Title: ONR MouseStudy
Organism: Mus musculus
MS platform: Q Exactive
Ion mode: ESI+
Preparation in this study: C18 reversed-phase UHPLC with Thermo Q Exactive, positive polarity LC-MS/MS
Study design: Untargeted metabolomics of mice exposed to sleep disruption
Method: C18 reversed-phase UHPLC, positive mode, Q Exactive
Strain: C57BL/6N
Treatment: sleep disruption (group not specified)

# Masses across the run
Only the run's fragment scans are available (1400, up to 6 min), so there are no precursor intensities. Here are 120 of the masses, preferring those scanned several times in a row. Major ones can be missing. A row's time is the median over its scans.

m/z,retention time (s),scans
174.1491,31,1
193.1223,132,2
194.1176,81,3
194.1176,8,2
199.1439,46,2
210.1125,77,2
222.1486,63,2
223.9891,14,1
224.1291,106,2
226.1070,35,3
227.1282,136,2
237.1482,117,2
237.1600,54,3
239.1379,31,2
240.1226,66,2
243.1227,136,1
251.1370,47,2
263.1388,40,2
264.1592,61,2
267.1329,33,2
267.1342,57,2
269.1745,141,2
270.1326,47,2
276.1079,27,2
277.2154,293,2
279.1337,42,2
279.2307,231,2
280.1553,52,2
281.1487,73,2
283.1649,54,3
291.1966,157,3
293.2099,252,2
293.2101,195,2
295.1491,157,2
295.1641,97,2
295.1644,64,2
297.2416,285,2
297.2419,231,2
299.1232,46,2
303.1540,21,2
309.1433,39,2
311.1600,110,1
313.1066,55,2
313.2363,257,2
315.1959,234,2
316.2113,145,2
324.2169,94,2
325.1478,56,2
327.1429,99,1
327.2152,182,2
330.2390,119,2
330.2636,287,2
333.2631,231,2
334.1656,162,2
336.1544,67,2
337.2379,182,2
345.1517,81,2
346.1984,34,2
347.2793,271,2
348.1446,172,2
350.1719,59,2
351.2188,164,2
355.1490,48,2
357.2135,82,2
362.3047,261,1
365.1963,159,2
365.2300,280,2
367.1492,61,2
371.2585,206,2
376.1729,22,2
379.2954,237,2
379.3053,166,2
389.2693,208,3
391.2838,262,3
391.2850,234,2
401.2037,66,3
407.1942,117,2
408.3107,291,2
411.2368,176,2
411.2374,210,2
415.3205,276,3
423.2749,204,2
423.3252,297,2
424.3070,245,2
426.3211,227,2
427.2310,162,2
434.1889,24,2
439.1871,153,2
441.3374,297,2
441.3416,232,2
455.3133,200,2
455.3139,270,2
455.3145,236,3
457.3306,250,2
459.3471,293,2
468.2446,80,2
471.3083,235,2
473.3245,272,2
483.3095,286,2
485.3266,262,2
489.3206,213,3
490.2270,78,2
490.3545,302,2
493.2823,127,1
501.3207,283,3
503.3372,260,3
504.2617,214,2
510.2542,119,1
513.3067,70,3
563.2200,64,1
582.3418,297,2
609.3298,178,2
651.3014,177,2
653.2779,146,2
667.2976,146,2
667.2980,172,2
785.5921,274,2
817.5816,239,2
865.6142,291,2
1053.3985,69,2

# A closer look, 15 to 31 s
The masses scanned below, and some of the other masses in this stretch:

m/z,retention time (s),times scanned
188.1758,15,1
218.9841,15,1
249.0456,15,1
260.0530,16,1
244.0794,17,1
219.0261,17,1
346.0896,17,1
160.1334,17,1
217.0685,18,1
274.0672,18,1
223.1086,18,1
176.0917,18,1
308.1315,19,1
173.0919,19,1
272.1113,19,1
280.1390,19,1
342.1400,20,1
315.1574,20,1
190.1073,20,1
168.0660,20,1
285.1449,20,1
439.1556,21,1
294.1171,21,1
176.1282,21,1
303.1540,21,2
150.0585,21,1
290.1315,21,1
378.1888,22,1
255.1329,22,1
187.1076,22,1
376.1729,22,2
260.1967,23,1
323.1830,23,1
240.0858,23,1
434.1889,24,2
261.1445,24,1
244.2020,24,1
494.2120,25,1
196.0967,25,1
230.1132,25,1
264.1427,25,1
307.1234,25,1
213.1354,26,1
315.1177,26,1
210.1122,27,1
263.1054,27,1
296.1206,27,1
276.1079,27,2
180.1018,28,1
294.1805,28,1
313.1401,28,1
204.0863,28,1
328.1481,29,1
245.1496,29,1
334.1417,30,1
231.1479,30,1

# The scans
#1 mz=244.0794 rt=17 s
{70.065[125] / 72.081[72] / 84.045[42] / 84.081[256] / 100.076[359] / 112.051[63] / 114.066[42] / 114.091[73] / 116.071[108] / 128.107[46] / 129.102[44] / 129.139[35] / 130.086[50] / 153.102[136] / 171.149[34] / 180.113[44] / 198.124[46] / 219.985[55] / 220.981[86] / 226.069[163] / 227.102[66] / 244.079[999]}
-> C8H15NNaO6+; most likely C8H15NO6 as [M+Na]+. No structure assigned.
Candidates for C8H15NO6 [M+Na]+, with the chance of each: N-acetylglucosamine, CC(=O)NC1C(O)OC(CO)C(O)C1O (18%); N-Acetyl-D-Mannosamine, CC(=O)NC(C=O)C(O)C(O)C(O)CO (10%); something else (72%)
Peak formulas, by exact mass: 244.079: C8H15NNaO6+ precursor; 226.069: C8H13NNaO5+ (loss of H2O); 130.086: C6H12NO2+; 116.071: C5H10NO2+; 114.091: C6H12NO+; 100.076: C5H10NO+; 84.081: C5H10N+; 84.045: C4H6NO+; 72.081: C4H10N+; 70.065: C4H8N+

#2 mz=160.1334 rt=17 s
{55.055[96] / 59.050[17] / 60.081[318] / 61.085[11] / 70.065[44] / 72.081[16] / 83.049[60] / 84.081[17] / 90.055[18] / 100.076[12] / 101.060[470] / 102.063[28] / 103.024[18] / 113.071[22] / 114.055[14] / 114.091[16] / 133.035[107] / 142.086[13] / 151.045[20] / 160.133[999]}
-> The ion is C8H18NO2+.
Peak formulas, by exact mass: 160.133: C8H18NO2+ precursor; 101.060: C5H9O2+ (loss of C3H9N); 83.049: C5H7O+; 70.065: C4H8N+ (loss of C4H10O2); 60.081: C3H10N+; 55.055: C4H7+

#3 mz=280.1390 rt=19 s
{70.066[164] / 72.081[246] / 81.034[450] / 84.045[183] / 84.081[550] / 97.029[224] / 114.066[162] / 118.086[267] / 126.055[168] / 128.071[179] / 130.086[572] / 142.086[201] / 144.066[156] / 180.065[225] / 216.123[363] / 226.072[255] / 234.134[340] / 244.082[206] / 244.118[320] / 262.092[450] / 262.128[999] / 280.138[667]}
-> C11H22NO7+; most likely C11H21NO7 as [M+H]+. No structure assigned.
Candidates for C11H21NO7 [M+H]+, with the chance of each: CC(C)C(NCC(=O)C(O)C(O)C(O)CO)C(=O)O (14%); N-(1-Deoxy-1-fructosyl)valine, CC(C)C(NCC1(O)OC(CO)C(O)C1O)C(=O)O (11%); N-(1-deoxy-fructopyranos-1-yl)-valine betaine, CC(C)C(NCC1(O)OCC(O)C(O)C1O)C(=O)O (9%); something else (66%)
Peak formulas, by exact mass: 280.138: C11H22NO7+ precursor; 262.128: C11H20NO6+ (loss of H2O); 244.118: C11H18NO5+ (loss of 2 H2O); 234.134: C10H20NO5+ (loss of CH2O2); 216.123: C10H18NO4+ (loss of CH2O2 + H2O); 180.065: C9H10NO3+; 144.066: C6H10NO3+; 142.086: C7H12NO2+; 130.086: C6H12NO2+; 128.071: C6H10NO2+; 126.055: C6H8NO2+; 118.086: C5H12NO2+; 97.029: C5H5O2+; 84.081: C5H10N+; 84.045: C4H6NO+; 81.034: C5H5O+; 72.081: C4H10N+; 70.066: C4H8N+

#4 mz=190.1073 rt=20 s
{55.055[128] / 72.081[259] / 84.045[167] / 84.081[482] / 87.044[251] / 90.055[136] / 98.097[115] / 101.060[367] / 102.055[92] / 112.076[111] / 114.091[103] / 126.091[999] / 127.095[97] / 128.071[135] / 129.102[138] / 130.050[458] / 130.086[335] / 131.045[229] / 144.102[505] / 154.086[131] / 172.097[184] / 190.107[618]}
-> The ion is C8H16NO4+.
Peak formulas, by exact mass: 190.107: C8H16NO4+ precursor; 172.097: C8H14NO3+ (loss of H2O); 154.086: C8H12NO2+ (loss of 2 H2O); 144.102: C7H14NO2+ (loss of CH2O2); 130.086: C6H12NO2+ (loss of C2H4O2); 130.050: C5H8NO3+ (loss of C3H8O); 128.071: C6H10NO2+ (loss of C2H6O2); 126.091: C7H12NO+ (loss of CH2O2 + H2O); 114.091: C6H12NO+ (loss of C2H4O3); 112.076: C6H10NO+ (loss of C2H6O3); 102.055: C4H8NO2+ (loss of C4H8O2); 101.060: C5H9O2+ (loss of C3H7NO2); 98.097: C6H12N+ (loss of C2H4O4); 90.055: C3H8NO2+; 87.044: C4H7O2+; 84.081: C5H10N+; 84.045: C4H6NO+; 72.081: C4H10N+; 55.055: C4H7+

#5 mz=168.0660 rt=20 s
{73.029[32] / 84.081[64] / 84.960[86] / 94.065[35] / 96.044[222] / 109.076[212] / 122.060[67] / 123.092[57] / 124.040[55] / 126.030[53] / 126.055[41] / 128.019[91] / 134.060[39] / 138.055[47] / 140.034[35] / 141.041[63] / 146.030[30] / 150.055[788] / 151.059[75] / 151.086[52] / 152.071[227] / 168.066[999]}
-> The ion is C8H10NO3+.
Peak formulas, by exact mass: 168.066: C8H10NO3+ precursor; 150.055: C8H8NO2+ (loss of H2O); 140.034: C6H6NO3+ (loss of C2H4); 138.055: C7H8NO2+ (loss of CH2O); 126.055: C6H8NO2+ (loss of C2H2O); 124.040: C6H6NO2+ (loss of C2H4O); 122.060: C7H8NO+ (loss of CH2O2); 96.044: C5H6NO+ (loss of C3H4O2); 94.065: C6H8N+ (loss of C2H2O3); 84.081: C5H10N+ (loss of C3O3); 73.029: C3H5O2+ (loss of C5H5NO)

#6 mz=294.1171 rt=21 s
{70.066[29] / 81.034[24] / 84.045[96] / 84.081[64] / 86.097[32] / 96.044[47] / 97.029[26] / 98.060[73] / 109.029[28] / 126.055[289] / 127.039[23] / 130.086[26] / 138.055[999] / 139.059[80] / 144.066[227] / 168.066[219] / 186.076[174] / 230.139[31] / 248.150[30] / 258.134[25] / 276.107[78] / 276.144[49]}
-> Level 2: N-Acetylmuramic Acid | C11H19NO8 | [M+H]+ | CC(=O)NC1C(O)OC(CO)C(O)C1OC(C)C(=O)O.
Peak formulas, by exact mass: 276.107: C11H18NO7+ (loss of H2O); 186.076: C8H12NO4+; 168.066: C8H10NO3+; 144.066: C6H10NO3+; 138.055: C7H8NO2+; 127.039: C6H7O3+; 126.055: C6H8NO2+; 109.029: C6H5O2+; 98.060: C5H8NO+; 97.029: C5H5O2+; 96.044: C5H6NO+; 84.045: C4H6NO+; 81.034: C5H5O+

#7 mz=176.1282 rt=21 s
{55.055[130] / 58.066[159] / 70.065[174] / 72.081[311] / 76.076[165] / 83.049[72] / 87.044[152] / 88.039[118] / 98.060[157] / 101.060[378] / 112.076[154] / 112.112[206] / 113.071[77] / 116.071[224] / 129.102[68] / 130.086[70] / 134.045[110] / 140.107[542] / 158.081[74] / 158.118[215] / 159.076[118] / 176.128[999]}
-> C8H18NO3+; most likely C8H17NO3 as [M+H]+. No structure assigned.
Candidates for C8H17NO3 [M+H]+, with the chance of each: 5-(2-hydroxypropylamino)pentanoic acid, CC(O)CNCCCCC(=O)O (33%); 5-(1-hydroxypropan-2-ylamino)pentanoic acid, CC(CO)NCCCCC(=O)O (6%); something else (61%)
Peak formulas, by exact mass: 176.128: C8H18NO3+ precursor; 158.118: C8H16NO2+ (loss of H2O); 140.107: C8H14NO+ (loss of 2 H2O); 130.086: C6H12NO2+ (loss of C2H6O); 116.071: C5H10NO2+ (loss of C3H8O); 112.112: C7H14N+ (loss of CH2O2 + H2O); 112.076: C6H10NO+; 101.060: C5H9O2+ (loss of C3H9NO); 98.060: C5H8NO+; 88.039: C3H6NO2+ (loss of C5H12O); 87.044: C4H7O2+ (loss of C4H11NO); 83.049: C5H7O+; 76.076: C3H10NO+; 72.081: C4H10N+; 70.065: C4H8N+; 58.066: C3H8N+; 55.055: C4H7+

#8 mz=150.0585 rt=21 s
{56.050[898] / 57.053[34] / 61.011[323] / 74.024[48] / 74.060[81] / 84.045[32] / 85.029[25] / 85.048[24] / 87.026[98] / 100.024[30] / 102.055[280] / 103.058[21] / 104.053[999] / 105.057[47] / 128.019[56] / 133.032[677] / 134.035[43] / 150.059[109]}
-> [M+H]+ of Methionine (C5H11NO2S); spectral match. CSCCC(N)C(=O)O.
Peak formulas, by exact mass: 150.059: C5H12NO2S+ precursor; 133.032: C5H9O2S+ (loss of NH3); 104.053: C4H10NS+ (loss of CH2O2); 102.055: C4H8NO2+ (loss of CH4S); 87.026: C4H7S+ (loss of CH5NO2); 85.029: C4H5O2+; 84.045: C4H6NO+; 74.060: C3H8NO+ (loss of C2H4OS); 74.024: C2H4NO2+ (loss of C3H8S); 61.011: C2H5S+ (loss of C3H7NO2); 56.050: C3H6N+ (loss of C2H6O2S)

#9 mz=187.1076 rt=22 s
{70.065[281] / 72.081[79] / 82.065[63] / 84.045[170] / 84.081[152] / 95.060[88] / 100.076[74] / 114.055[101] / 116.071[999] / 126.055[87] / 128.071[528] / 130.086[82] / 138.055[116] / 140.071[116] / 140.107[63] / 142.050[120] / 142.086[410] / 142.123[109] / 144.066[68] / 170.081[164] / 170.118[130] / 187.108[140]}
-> C8H15N2O3+; most likely C8H14N2O3 as [M+H]+. No structure assigned. Class: Carboxylic acids and derivatives.
Candidates for C8H14N2O3 [M+H]+, with the chance of each: Alanyl-proline, CC(N)C(=O)N1CCCC1C(=O)O (47%); 1-[2-(methylamino)acetyl]pyrrolidine-2-carboxylic acid, CNCC(=O)N1CCCC1C(=O)O (4%); something else (49%)
Peak formulas, by exact mass: 187.108: C8H15N2O3+ precursor; 170.081: C8H12NO3+ (loss of NH3); 144.066: C6H10NO3+ (loss of C2H5N); 142.086: C7H12NO2+ (loss of CH3NO); 142.050: C6H8NO3+ (loss of C2H7N); 140.071: C7H10NO2+ (loss of CH5NO); 138.055: C7H8NO2+; 130.086: C6H12NO2+ (loss of C2H3NO); 128.071: C6H10NO2+ (loss of C2H5NO); 126.055: C6H8NO2+ (loss of C2H7NO); 116.071: C5H10NO2+ (loss of C3H5NO); 114.055: C5H8NO2+ (loss of C3H7NO); 100.076: C5H10NO+ (loss of C3H5NO2); 95.060: C5H7N2+ (loss of C3H8O3); 84.081: C5H10N+; 84.045: C4H6NO+; 82.065: C5H8N+; 72.081: C4H10N+; 70.065: C4H8N+

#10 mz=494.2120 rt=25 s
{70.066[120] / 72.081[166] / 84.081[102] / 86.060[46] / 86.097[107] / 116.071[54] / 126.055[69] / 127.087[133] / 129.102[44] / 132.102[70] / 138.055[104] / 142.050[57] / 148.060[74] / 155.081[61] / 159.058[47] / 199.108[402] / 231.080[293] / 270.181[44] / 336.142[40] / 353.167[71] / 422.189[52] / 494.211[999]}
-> Small ions: 142.050 C6H8NO3+, 116.071 C5H10NO2+, 86.097 C5H12N+, 86.060 C4H8NO+, 84.081 C5H10N+, 72.081 C4H10N+, 70.066 C4H8N+. Possible markers: 86.097 (leucine or isoleucine immonium), 84.081 (lysine or pipecolate immonium), 70.066 (proline immonium). Tentative formulas, best first: C23H32N3O9+ 0.21. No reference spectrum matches.

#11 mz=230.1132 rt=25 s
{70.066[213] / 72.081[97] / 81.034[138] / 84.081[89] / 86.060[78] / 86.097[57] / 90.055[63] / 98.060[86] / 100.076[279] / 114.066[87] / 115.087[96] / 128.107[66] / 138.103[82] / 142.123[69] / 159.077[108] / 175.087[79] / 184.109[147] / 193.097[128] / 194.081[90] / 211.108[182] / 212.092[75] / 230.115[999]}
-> The ion is C9H16N3O4+.
Peak formulas, by exact mass: 230.115: C9H16N3O4+ precursor; 184.109: C8H14N3O2+ (loss of CH2O2); 159.077: C6H11N2O3+ (loss of C3H5NO); 142.123: C8H16NO+ (loss of CN2O3); 138.103: C7H12N3+ (loss of C2H4O4); 128.107: C7H14NO+; 115.087: C5H11N2O+; 114.066: C4H8N3O+; 100.076: C5H10NO+; 98.060: C5H8NO+; 90.055: C3H8NO2+; 86.097: C5H12N+; 86.060: C4H8NO+; 84.081: C5H10N+; 81.034: C5H5O+; 72.081: C4H10N+; 70.066: C4H8N+

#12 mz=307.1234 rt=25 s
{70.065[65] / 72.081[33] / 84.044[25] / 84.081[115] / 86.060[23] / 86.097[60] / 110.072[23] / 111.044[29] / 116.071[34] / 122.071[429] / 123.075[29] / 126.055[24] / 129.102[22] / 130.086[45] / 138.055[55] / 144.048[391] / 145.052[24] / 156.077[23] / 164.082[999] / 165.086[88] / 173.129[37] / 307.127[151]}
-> C14H19N4O2S+; most likely C14H19N4O2S as [M]+. No structure assigned.
Candidates for C14H19N4O2S [M]+, with the chance of each: CC(=O)Nc1nc(C)ncc1C[n+]1csc(CCO)c1C (in silico) (16%); CC(=O)OCCc1sc[n+](Cc2cnc(C)nc2N)c1C (8%); CC(=O)Nc1ccc(C[n+]2csc(CCO)c2C)c(N)n1 (5%); something else (71%)
Peak formulas, by exact mass: 164.082: C8H10N3O+; 144.048: C6H10NOS+; 138.055: C7H8NO2+; 130.086: C6H12NO2+; 122.071: C6H8N3+; 86.097: C5H12N+; 84.081: C5H10N+; 70.065: C4H8N+

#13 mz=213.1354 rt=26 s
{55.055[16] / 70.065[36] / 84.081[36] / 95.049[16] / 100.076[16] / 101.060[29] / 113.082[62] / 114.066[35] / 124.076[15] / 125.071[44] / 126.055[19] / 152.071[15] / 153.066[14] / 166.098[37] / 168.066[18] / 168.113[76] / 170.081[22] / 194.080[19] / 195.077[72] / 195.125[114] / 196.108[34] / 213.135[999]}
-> Ion formula probably C9H17N4O2+.
Peak formulas, by exact mass: 213.135: C9H17N4O2+ precursor; 196.108: C9H14N3O2+ (loss of NH3); 195.125: C9H15N4O+ (loss of H2O); 168.113: C8H14N3O+ (loss of CH3NO); 166.098: C8H12N3O+ (loss of CH5NO); 153.066: C7H9N2O2+ (loss of C2H8N2); 152.071: C8H10NO2+ (loss of CH7N3); 126.055: C6H8NO2+ (loss of C3H9N3); 125.071: C6H9N2O+ (loss of C3H8N2O); 124.076: C7H10NO+ (loss of C2H7N3O); 114.066: C4H8N3O+ (loss of C5H9NO); 113.082: C4H9N4+; 101.060: C5H9O2+; 100.076: C5H10NO+; 95.049: C6H7O+; 84.081: C5H10N+; 70.065: C4H8N+; 55.055: C4H7+

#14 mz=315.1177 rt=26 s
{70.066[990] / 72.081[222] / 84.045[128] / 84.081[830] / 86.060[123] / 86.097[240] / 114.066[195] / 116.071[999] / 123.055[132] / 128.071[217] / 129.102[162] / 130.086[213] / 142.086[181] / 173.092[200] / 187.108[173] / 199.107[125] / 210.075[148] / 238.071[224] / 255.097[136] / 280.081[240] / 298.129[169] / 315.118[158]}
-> Ion formula probably C11H20N2NaO7+. Another ion of the same compound would help confirm this.
Peak formulas, by exact mass: 315.118: C11H20N2NaO7+ precursor; 238.071: C11H12NO5+; 199.107: C9H15N2O3+; 187.108: C8H15N2O3+; 173.092: C7H13N2O3+; 142.086: C7H12NO2+; 130.086: C6H12NO2+; 129.102: C6H13N2O+; 128.071: C6H10NO2+; 123.055: C6H7N2O+; 116.071: C5H10NO2+; 86.097: C5H12N+; 86.060: C4H8NO+; 84.081: C5H10N+; 84.045: C4H6NO+; 72.081: C4H10N+; 70.066: C4H8N+

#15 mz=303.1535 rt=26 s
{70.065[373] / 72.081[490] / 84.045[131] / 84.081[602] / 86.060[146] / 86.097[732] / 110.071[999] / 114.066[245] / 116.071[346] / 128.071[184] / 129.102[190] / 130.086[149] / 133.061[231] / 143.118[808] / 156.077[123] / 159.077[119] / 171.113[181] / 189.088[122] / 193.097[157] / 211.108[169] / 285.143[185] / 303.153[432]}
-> Ion formula probably C13H23N2O6+. Another ion of the same compound would help confirm this.
Peak formulas, by exact mass: 303.153: C13H23N2O6+ precursor; 285.143: C13H21N2O5+ (loss of H2O); 211.108: C10H15N2O3+ (loss of C3H8O3); 193.097: C10H13N2O2+; 189.088: C7H13N2O4+; 171.113: C8H15N2O2+; 159.077: C6H11N2O3+; 143.118: C7H15N2O+; 133.061: C4H9N2O3+; 130.086: C6H12NO2+; 129.102: C6H13N2O+; 128.071: C6H10NO2+; 116.071: C5H10NO2+; 86.097: C5H12N+; 86.060: C4H8NO+; 84.081: C5H10N+; 84.045: C4H6NO+; 72.081: C4H10N+; 70.065: C4H8N+

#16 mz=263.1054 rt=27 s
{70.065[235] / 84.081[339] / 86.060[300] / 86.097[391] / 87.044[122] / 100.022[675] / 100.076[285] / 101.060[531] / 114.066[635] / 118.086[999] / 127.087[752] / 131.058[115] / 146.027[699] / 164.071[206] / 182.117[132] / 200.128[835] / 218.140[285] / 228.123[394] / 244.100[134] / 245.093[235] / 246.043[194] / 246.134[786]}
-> Small ions: 118.086 C5H12NO2+, 87.044 C4H7O2+, 86.097 C5H12N+, 86.060 C4H8NO+, 84.081 C5H10N+, 70.065 C4H8N+. Possible markers: 86.097 (leucine or isoleucine immonium), 84.081 (lysine or pipecolate immonium), 70.065 (proline immonium). Formula: undetermined. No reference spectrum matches.

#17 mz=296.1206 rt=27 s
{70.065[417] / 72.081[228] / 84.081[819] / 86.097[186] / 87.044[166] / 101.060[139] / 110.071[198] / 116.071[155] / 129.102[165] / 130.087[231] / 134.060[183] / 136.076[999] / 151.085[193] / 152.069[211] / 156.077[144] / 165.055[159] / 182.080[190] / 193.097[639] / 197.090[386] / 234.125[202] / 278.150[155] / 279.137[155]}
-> Small ions: 116.071 C5H10NO2+, 87.044 C4H7O2+, 86.097 C5H12N+, 84.081 C5H10N+, 72.081 C4H10N+, 70.065 C4H8N+. Possible markers: 86.097 (leucine or isoleucine immonium), 84.081 (lysine or pipecolate immonium), 70.065 (proline immonium). Formula: undetermined. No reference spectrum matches.

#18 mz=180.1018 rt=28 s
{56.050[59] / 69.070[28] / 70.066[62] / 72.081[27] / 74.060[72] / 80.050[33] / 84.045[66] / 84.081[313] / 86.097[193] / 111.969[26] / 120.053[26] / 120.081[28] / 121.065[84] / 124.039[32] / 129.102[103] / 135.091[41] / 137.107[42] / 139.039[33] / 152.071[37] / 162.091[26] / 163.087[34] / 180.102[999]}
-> C10H14NO2+; most likely C10H13NO2 as [M+H]+. No structure assigned.
Candidates for C10H13NO2 [M+H]+, with the chance of each: phenacetin, CCOc1ccc(NC(C)=O)cc1 (20%); N-Methylnorsalsolinol, CN1CCc2cc(O)c(O)cc2C1 (3%); something else (77%)
Peak formulas, by exact mass: 180.102: C10H14NO2+ precursor; 162.091: C10H12NO+ (loss of H2O); 152.071: C8H10NO2+ (loss of C2H4); 124.039: C6H6NO2+ (loss of C4H8); 121.065: C8H9O+ (loss of C2H5NO); 120.081: C8H10N+ (loss of C2H4O2); 84.081: C5H10N+ (loss of C5H4O2); 84.045: C4H6NO+ (loss of C6H8O); 80.050: C5H6N+; 74.060: C3H8NO+; 72.081: C4H10N+; 70.066: C4H8N+; 69.070: C5H9+; 56.050: C3H6N+

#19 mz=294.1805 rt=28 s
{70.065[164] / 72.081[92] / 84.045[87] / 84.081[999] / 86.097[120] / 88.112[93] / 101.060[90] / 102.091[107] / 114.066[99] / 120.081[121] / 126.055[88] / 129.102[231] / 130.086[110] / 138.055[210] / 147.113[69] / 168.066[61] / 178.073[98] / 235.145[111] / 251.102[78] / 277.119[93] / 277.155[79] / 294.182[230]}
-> Ion formula probably C15H24N3O3+.
Peak formulas, by exact mass: 294.182: C15H24N3O3+ precursor; 277.155: C15H21N2O3+ (loss of NH3); 235.145: C13H19N2O2+ (loss of C2H5NO); 168.066: C8H10NO3+; 147.113: C6H15N2O2+; 138.055: C7H8NO2+; 130.086: C6H12NO2+; 129.102: C6H13N2O+; 126.055: C6H8NO2+; 120.081: C8H10N+; 114.066: C4H8N3O+; 102.091: C5H12NO+; 101.060: C5H9O2+; 88.112: C5H14N+; 86.097: C5H12N+; 84.081: C5H10N+; 84.045: C4H6NO+; 72.081: C4H10N+; 70.065: C4H8N+

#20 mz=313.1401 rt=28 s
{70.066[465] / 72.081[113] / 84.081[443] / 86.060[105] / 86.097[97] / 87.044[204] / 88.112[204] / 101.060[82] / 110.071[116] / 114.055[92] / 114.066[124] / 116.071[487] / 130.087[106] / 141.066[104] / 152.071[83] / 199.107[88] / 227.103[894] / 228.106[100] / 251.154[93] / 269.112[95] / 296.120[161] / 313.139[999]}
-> Ion formula probably C14H21N2O6+. This spectrum alone may not be enough to confirm it.
Peak formulas, by exact mass: 313.139: C14H21N2O6+ precursor; 269.112: C12H17N2O5+ (loss of C2H4O); 227.103: C10H15N2O4+ (loss of C4H6O2); 199.107: C9H15N2O3+; 152.071: C8H10NO2+; 141.066: C6H9N2O2+; 130.087: C6H12NO2+; 116.071: C5H10NO2+; 114.055: C5H8NO2+; 101.060: C5H9O2+; 88.112: C5H14N+; 87.044: C4H7O2+; 86.097: C5H12N+; 86.060: C4H8NO+; 84.081: C5H10N+; 72.081: C4H10N+; 70.066: C4H8N+

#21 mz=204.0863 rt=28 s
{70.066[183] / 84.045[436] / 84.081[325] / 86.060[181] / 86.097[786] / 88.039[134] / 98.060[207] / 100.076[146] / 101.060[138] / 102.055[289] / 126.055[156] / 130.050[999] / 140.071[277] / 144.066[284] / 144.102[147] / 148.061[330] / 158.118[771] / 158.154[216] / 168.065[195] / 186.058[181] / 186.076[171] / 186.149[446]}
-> Tentatively 2-(propanoylamino)pentanedioic acid, CCC(=O)NC(CCC(=O)O)C(=O)O or a related isomer (C8H13NO5, [M+H]+).
Candidates for C8H13NO5 [M+H]+, with the chance of each: 2-(propanoylamino)pentanedioic acid, CCC(=O)NC(CCC(=O)O)C(=O)O (40%); something else (60%)
Peak formulas, by exact mass: 186.076: C8H12NO4+ (loss of H2O); 168.065: C8H10NO3+ (loss of 2 H2O); 148.061: C5H10NO4+ (loss of C3H4O); 144.066: C6H10NO3+ (loss of C2H4O2); 140.071: C7H10NO2+ (loss of CH2O2 + H2O); 130.050: C5H8NO3+ (loss of C3H6O2); 126.055: C6H8NO2+ (loss of C2H6O3); 102.055: C4H8NO2+; 101.060: C5H9O2+; 100.076: C5H10NO+; 98.060: C5H8NO+; 88.039: C3H6NO2+; 86.097: C5H12N+; 86.060: C4H8NO+; 84.081: C5H10N+; 84.045: C4H6NO+; 70.066: C4H8N+

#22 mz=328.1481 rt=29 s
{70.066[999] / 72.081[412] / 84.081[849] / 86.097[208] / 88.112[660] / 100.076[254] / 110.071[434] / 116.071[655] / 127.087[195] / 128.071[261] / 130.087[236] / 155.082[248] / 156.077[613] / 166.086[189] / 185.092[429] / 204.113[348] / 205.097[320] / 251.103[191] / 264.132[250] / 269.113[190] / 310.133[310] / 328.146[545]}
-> Ion formula probably C12H23N3NaO6+. Another ion of the same compound would help confirm this.
Peak formulas, by exact mass: 328.146: C12H23N3NaO6+ precursor; 269.113: C12H17N2O5+; 264.132: C11H19N3NaO3+ (loss of CH2O2 + H2O); 251.103: C12H15N2O4+; 205.097: C11H13N2O2+; 204.113: C11H14N3O+; 185.092: C8H13N2O3+; 166.086: C9H12NO2+; 156.077: C6H10N3O2+; 155.082: C7H11N2O2+; 130.087: C6H12NO2+; 128.071: C6H10NO2+; 127.087: C6H11N2O+; 116.071: C5H10NO2+; 110.071: C5H8N3+; 100.076: C5H10NO+; 88.112: C5H14N+; 86.097: C5H12N+; 84.081: C5H10N+; 72.081: C4H10N+; 70.066: C4H8N+

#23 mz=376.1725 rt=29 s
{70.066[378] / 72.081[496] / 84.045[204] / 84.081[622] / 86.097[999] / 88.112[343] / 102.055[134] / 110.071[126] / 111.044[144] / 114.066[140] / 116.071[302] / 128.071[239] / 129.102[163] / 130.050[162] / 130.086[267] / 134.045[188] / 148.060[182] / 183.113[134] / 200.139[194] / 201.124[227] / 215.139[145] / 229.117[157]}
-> Tentatively Leu-Asp-Glu, CC(C)CC(N)C(=O)NC(CC(=O)O)C(=O)NC(CCC(=O)O)C(=O)O or a related isomer (C15H25N3O8, [M+H]+).
Candidates for C15H25N3O8 [M+H]+, with the chance of each: Leu-Asp-Glu, CC(C)CC(N)C(=O)NC(CC(=O)O)C(=O)NC(CCC(=O)O)C(=O)O (8%); Leu-Glu-Asp, CC(C)CC(N)C(=O)NC(CCC(=O)O)C(=O)NC(CC(=O)O)C(=O)O (8%); something else (84%)
Peak formulas, by exact mass: 229.117: C10H17N2O4+; 215.139: C10H19N2O3+; 201.124: C9H17N2O3+; 200.139: C9H18N3O2+; 183.113: C9H15N2O2+; 148.060: C5H10NO4+; 134.045: C4H8NO4+; 130.086: C6H12NO2+; 130.050: C5H8NO3+; 129.102: C6H13N2O+; 128.071: C6H10NO2+; 116.071: C5H10NO2+; 114.066: C4H8N3O+; 111.044: C6H7O2+; 110.071: C5H8N3+; 102.055: C4H8NO2+; 88.112: C5H14N+; 86.097: C5H12N+; 84.081: C5H10N+; 84.045: C4H6NO+; 72.081: C4H10N+; 70.066: C4H8N+

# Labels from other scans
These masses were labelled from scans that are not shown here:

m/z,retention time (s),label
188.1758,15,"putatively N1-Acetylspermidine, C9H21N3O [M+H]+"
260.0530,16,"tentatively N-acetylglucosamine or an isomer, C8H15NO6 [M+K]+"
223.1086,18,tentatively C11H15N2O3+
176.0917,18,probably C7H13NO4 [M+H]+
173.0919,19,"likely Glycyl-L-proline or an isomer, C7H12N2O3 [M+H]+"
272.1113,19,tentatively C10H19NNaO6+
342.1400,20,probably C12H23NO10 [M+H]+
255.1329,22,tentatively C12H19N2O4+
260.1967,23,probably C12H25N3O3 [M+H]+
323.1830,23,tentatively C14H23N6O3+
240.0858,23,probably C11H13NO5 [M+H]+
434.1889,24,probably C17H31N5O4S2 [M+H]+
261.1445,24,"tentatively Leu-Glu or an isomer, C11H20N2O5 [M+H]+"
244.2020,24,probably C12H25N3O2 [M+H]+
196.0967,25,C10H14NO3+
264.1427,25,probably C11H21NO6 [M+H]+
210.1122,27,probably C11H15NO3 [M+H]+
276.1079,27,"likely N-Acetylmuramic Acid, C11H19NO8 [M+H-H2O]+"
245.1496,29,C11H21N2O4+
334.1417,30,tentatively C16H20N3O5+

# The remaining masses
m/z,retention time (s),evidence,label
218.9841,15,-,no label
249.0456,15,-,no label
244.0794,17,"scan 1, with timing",probably [M+Na]+ of the molecule that gives 260.0530 (tentatively N-acetylglucosamine or an isomer)
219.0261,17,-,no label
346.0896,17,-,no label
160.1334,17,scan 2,C8H18NO2+
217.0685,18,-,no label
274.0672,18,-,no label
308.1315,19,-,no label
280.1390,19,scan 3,probably C11H21NO7 [M+H]+
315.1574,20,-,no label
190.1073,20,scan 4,C8H16NO4+
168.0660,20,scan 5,C8H10NO3+
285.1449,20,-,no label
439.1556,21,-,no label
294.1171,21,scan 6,"putatively N-Acetylmuramic Acid, C11H19NO8 [M+H]+"
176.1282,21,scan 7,probably C8H17NO3 [M+H]+
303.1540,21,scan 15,tentatively C13H23N2O6+
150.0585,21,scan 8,"putatively Methionine, C5H11NO2S [M+H]+"
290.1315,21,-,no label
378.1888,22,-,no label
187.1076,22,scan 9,probably C8H14N2O3 [M+H]+
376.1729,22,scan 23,"tentatively Leu-Asp-Glu or an isomer, C15H25N3O8 [M+H]+"
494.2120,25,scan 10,no label
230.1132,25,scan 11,C9H16N3O4+
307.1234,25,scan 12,probably C14H19N4O2S [M]+
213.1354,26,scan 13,tentatively C9H17N4O2+
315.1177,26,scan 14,tentatively C11H20N2NaO7+
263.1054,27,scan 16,no label
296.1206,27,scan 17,no label
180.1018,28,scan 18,probably C10H13NO2 [M+H]+
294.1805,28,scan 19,tentatively C15H24N3O3+
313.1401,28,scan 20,tentatively C14H21N2O6+
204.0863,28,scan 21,"tentatively 2-(propanoylamino)pentanedioic acid or an isomer, C8H13NO5 [M+H]+"
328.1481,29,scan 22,tentatively C12H23N3NaO6+
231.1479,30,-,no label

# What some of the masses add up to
- At 16 s, 2 masses probably come from one molecule, tentatively N-acetylglucosamine or an isomer (C8H15NO6): 260.0530 [M+K]+ and 244.0794 [M+Na]+.